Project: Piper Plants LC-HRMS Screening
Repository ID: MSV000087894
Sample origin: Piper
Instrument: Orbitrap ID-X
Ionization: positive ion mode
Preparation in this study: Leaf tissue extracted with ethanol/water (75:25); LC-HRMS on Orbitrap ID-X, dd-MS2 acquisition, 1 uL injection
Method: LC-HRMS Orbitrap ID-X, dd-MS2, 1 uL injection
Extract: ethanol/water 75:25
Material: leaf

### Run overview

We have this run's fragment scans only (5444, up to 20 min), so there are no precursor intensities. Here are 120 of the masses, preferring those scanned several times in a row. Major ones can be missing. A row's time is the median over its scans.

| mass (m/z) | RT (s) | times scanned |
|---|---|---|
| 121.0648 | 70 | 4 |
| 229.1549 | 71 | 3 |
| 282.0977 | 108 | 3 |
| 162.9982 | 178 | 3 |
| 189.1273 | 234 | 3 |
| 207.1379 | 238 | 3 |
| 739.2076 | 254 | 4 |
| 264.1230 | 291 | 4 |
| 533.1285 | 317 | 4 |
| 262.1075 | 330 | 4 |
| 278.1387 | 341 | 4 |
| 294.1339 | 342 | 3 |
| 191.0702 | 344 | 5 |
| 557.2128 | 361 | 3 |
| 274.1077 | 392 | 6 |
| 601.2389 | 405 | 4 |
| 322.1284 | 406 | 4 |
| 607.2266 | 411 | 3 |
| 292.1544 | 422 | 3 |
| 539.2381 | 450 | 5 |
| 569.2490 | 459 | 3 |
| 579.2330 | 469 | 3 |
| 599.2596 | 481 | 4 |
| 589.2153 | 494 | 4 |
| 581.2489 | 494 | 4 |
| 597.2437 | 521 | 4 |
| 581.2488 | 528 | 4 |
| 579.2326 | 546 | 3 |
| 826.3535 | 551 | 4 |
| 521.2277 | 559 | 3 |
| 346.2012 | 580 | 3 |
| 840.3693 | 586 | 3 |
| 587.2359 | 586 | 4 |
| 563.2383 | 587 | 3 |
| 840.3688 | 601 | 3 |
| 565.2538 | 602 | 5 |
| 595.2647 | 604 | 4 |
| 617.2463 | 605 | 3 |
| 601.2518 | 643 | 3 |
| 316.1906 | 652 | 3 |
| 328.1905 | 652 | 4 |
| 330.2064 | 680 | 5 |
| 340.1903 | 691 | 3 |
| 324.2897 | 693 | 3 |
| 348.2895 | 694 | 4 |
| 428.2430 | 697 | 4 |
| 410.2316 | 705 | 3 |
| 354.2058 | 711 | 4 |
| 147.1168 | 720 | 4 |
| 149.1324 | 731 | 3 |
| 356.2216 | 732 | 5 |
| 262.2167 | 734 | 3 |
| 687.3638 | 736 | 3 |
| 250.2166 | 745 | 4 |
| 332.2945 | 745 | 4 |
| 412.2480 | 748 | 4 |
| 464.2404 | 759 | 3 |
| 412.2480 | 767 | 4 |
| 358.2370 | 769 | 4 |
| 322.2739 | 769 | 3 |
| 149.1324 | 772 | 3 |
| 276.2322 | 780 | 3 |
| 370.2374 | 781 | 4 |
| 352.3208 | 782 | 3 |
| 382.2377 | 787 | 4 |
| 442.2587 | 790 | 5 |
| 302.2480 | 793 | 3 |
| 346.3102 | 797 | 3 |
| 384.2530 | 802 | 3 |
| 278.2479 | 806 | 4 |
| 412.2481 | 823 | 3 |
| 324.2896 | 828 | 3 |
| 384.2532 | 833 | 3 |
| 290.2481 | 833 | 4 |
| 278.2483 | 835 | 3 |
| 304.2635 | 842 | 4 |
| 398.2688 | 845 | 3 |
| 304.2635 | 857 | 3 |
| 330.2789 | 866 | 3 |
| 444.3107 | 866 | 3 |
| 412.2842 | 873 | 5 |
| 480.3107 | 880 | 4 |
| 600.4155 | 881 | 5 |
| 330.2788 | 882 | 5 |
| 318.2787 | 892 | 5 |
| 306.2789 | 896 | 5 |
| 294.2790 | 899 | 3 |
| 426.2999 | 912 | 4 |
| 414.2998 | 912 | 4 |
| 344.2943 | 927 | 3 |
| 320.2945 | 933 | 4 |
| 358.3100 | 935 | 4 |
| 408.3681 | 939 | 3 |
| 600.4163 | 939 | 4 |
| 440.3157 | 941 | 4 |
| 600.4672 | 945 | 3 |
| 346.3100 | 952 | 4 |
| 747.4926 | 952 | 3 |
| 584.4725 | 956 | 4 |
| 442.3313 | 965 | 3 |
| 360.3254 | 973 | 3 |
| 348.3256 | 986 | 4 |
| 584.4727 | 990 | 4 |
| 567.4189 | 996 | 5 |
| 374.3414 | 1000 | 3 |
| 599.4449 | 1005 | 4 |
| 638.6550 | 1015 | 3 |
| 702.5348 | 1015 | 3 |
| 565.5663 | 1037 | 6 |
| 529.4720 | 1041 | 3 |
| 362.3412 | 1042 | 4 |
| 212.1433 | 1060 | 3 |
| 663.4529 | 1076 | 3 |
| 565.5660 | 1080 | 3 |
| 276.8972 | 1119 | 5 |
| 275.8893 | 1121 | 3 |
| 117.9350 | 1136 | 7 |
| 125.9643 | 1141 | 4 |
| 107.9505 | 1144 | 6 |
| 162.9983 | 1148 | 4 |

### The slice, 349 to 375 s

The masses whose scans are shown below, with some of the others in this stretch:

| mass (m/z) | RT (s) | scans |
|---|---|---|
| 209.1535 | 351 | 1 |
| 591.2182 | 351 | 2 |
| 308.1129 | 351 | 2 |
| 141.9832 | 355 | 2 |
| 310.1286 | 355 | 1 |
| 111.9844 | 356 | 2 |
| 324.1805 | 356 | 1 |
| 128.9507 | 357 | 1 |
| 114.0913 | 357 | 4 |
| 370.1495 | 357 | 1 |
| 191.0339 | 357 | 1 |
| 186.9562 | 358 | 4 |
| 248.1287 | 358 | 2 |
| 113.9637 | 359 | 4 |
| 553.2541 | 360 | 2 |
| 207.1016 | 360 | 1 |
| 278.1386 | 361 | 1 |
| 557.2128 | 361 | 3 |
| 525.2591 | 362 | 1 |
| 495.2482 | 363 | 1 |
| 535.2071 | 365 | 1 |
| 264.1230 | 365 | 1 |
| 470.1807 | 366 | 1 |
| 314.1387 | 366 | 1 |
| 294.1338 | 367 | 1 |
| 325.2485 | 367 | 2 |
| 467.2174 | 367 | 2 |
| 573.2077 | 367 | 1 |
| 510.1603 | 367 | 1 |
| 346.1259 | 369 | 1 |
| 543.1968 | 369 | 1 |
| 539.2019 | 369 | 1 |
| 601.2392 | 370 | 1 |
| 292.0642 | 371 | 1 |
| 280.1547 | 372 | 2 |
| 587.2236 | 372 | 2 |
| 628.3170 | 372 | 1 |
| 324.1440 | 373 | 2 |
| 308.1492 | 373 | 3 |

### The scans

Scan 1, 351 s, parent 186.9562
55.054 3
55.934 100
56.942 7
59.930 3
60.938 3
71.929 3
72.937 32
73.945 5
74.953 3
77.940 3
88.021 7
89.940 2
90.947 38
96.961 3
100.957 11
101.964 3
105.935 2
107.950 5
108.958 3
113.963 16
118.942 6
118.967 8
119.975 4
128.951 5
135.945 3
Reads as inorganic or metal-containing ion.

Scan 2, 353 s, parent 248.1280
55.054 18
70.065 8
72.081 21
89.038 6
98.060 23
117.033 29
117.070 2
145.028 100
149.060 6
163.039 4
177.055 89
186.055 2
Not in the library, but it fragments like Feruloylputrescine (COc1cc(C=CC(=O)NCCCCN)ccc1O) offset by -17.0265 = -H3N. That gives C14H18NO3+. Likely change: ammonia lost, in the source or from an ammonium adduct. The formula is firmer than the structure.
Peak assignments: m/z 55.054 C4H7+; m/z 72.081 C4H10N+; m/z 89.038 C7H5+; m/z 98.060 C5H8NO+; m/z 117.033 C8H5O+; m/z 145.028 C9H5O2+; m/z 149.060 C9H9O2+ loss of C5H9NO; m/z 177.055 C10H9O3+ loss of C4H9N; m/z 186.055 C11H8NO2+

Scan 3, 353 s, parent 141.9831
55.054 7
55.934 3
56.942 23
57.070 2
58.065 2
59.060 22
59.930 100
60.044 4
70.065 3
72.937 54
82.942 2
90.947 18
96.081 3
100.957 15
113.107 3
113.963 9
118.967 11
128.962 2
Reads as inorganic or metal-containing ion.

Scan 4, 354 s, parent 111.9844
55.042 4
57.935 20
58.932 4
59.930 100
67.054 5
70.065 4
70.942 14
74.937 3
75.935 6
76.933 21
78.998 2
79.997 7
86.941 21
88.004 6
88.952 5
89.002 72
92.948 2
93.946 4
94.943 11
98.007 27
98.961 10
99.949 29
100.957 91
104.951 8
Reads as inorganic or metal-containing ion.

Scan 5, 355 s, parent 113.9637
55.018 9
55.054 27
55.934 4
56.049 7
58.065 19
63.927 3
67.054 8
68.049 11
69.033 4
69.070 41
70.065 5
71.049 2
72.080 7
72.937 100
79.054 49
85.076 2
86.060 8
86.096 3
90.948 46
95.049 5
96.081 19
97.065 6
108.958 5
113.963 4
Probably not a sample metabolite as such: iron adduct ion, FeC2H4NO+. This scan alone may not settle the call.

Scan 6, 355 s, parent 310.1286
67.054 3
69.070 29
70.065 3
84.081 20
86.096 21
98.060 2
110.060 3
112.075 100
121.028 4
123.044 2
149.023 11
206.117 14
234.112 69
Ion C15H20NO6+, likely [M+H]+ of C15H19NO6; structure open.
Peak assignments: m/z 69.070 C5H9+; m/z 84.081 C5H10N+; m/z 86.096 C5H12N+; m/z 112.075 C6H10NO+; m/z 149.023 C8H5O3+; m/z 206.117 C12H16NO2+; m/z 234.112 C13H16NO3+ loss of C2H4O3

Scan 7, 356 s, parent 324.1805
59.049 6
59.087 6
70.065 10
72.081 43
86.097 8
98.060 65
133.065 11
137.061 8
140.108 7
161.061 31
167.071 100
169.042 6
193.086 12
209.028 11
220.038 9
Tentative composition C17H26NO5+.

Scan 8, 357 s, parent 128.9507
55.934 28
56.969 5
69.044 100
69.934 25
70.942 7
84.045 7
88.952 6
Tentative composition C2H3Cl2O2+. The call may need more than this one scan. Some main peaks are unassigned, so the spectrum may be mixed.

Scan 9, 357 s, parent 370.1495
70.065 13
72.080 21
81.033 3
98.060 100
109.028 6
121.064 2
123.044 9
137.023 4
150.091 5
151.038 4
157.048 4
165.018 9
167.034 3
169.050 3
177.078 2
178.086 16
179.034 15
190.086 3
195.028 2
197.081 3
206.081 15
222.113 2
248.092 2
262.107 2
Tentative composition C17H24NO8+.
Peak assignments: m/z 70.065 C4H8N+; m/z 72.080 C4H10N+; m/z 98.060 C5H8NO+; m/z 109.028 C6H5O2+; m/z 123.044 C7H7O2+; m/z 150.091 C9H12NO+; m/z 151.038 C8H7O3+; m/z 165.018 C8H5O4+; m/z 178.086 C10H12NO2+; m/z 179.034 C9H7O4+; m/z 206.081 C11H12NO3+

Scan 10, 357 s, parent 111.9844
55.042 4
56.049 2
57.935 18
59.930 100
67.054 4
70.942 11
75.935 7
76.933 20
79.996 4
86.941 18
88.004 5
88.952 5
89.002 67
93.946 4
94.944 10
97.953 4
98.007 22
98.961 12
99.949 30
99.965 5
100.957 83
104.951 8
Reads as inorganic or metal-containing ion.

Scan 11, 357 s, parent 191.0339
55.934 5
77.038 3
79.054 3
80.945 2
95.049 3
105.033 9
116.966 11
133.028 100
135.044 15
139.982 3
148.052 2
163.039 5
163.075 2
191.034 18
Ion C10H7O4+, likely [M+H]+ of C10H6O4; structure open.
Peak assignments: m/z 105.033 C7H5O+ loss of C3H2O3; m/z 133.028 C8H5O2+ loss of C2H2O2; m/z 135.044 C8H7O2+ loss of C2O2; m/z 163.039 C9H7O3+ loss of CO; m/z 191.034 precursor
Candidates for C10H6O4 [M+H]+, with the chance of each: [1,3]dioxolo[4,5-c]chromen-4-one, O=c1oc2ccccc2c2c1OCO2 0.06; Ayapin, O=c1ccc2cc3c(cc2o1)OCO3 0.04; other 0.90

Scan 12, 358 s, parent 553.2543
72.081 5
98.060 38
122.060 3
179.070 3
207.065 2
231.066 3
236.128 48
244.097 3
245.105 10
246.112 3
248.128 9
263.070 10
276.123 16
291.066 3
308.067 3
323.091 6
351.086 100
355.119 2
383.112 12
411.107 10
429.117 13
By mass alone: 98.060 C5H8NO+. Tentative formulas, best first: C30H37N2O8+ 0.35. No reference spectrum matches.

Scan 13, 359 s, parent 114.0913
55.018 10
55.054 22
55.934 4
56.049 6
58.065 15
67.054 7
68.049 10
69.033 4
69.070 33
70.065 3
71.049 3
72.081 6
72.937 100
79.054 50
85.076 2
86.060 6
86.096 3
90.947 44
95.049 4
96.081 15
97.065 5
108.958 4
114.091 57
Ion C6H12NO+, likely [M+H]+ of C6H11NO; structure open.
Peak assignments: m/z 55.018 C3H3O+ loss of C3H9N; m/z 55.054 C4H7+ loss of C2H5NO; m/z 56.049 C3H6N+ loss of C3H6O; m/z 58.065 C3H8N+ loss of C3H4O; m/z 67.054 C5H7+ loss of CH5NO; m/z 68.049 C4H6N+ loss of C2H6O; m/z 69.070 C5H9+ loss of CH3NO; m/z 72.081 C4H10N+ loss of C2H2O; m/z 79.054 C6H7+ loss of H2O + NH3; m/z 86.060 C4H8NO+ loss of C2H4; m/z 96.081 C6H10N+ loss of H2O; m/z 97.065 C6H9O+ loss of NH3; m/z 114.091 precursor
Candidates, with the chance of each: Caprolactam, OC1=NCCCCC1 as [M+H]+ 0.12; Aminocaproic acid, NCCCCCC(=O)O as [M+H-H2O]+ 0.04; Leucine, CC(C)CC(N)C(=O)O as [M+H-H2O]+ 0.04; 3-iminohexan-2-one, CCCC(=N)C(C)=O as [M+H]+ 0.03; other 0.77

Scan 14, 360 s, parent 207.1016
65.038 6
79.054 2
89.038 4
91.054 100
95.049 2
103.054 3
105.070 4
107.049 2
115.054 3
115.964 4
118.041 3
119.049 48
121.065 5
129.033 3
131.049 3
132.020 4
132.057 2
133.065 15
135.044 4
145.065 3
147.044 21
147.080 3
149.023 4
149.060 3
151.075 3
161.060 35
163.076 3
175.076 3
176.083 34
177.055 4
Composition C12H15O3+; not identified further.
Peak assignments: m/z 65.038 C5H5+; m/z 91.054 C7H7+; m/z 105.070 C8H9+; m/z 119.049 C8H7O+ loss of C4H8O2; m/z 121.065 C8H9O+ loss of C4H6O2; m/z 133.065 C9H9O+ loss of C3H6O2; m/z 147.044 C9H7O2+ loss of C3H8O; m/z 149.023 C8H5O3+ loss of C4H10; m/z 161.060 C10H9O2+ loss of C2H6O; m/z 176.083 C11H12O2+•

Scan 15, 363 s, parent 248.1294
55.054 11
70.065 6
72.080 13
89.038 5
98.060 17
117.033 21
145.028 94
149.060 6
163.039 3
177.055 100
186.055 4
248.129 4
Ion C14H18NO3+, likely [M+H]+ of C14H17NO3; structure open. Likely class: Cinnamic acids and derivatives.
Peak assignments: m/z 55.054 C4H7+; m/z 70.065 C4H8N+; m/z 72.080 C4H10N+; m/z 89.038 C7H5+; m/z 98.060 C5H8NO+; m/z 117.033 C8H5O+; m/z 145.028 C9H5O2+; m/z 149.060 C9H9O2+ loss of C5H9NO; m/z 177.055 C10H9O3+ loss of C4H9N; m/z 248.129 precursor
Candidates for C14H17NO3 [M+H]+, with the chance of each: COc1cc(C=CC(=O)N2CCCC2)ccc1O 0.48; other 0.52

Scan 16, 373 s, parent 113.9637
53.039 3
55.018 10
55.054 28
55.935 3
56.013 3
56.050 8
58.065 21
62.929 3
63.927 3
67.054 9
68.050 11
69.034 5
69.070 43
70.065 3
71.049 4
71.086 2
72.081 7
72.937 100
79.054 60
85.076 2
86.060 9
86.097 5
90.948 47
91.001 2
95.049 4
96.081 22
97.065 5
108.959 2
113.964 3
Probably not a sample metabolite as such: iron adduct ion, FeC2H4NO+. This scan alone may not settle the call.

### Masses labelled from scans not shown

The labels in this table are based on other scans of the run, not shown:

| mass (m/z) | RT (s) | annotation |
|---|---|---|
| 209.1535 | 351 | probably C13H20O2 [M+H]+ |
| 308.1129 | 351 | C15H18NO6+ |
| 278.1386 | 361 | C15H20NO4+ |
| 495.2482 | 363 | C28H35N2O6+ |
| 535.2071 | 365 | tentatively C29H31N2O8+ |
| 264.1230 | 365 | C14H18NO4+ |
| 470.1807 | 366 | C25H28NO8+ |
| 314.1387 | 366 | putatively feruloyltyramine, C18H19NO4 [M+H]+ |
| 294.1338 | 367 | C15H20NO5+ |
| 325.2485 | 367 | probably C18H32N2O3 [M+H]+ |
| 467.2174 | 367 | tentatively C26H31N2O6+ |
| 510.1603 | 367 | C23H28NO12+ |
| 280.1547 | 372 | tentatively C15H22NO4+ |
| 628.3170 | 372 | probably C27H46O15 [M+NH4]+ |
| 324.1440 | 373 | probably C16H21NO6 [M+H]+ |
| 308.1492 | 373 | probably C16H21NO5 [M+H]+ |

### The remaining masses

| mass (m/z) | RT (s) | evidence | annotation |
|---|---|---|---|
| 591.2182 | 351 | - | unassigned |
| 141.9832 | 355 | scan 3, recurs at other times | probably an inorganic or metal-containing ion (perhaps background, or a peak's tail) |
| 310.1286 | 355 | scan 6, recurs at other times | probably C15H19NO6 [M+H]+ (perhaps background, or a peak's tail) |
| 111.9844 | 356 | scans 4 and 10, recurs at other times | probably an inorganic or metal-containing ion (perhaps background, or a peak's tail) |
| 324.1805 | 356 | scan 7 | tentatively C17H26NO5+ |
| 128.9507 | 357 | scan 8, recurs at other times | tentatively C2H3Cl2O2+ (the spectrum may be mixed) (perhaps background, or a peak's tail) |
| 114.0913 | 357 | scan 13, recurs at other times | probably C6H11NO [M+H]+ (perhaps background, or a peak's tail) |
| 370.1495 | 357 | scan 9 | tentatively C17H24NO8+ |
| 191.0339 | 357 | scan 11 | probably C10H6O4 [M+H]+ |
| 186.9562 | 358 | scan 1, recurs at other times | probably an inorganic or metal-containing ion (perhaps background, or a peak's tail) |
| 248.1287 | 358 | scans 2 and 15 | probably C14H17NO3 [M+H]+ |
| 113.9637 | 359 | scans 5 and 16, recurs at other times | probably an iron adduct ion (perhaps background, or a peak's tail) |
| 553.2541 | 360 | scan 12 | unassigned |
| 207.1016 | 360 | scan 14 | C12H15O3+ |
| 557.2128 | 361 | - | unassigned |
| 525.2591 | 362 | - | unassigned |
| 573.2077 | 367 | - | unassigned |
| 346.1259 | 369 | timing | probably [M+Na]+ of the molecule that gives 324.1440 (C16H21NO6) |
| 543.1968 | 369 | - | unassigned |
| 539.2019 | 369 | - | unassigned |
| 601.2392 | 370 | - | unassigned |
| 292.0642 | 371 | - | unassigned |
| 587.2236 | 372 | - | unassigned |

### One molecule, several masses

- At 373 s, 2 masses probably come from one molecule, C16H21NO6: 324.1440 [M+H]+ and 346.1259 [M+Na]+.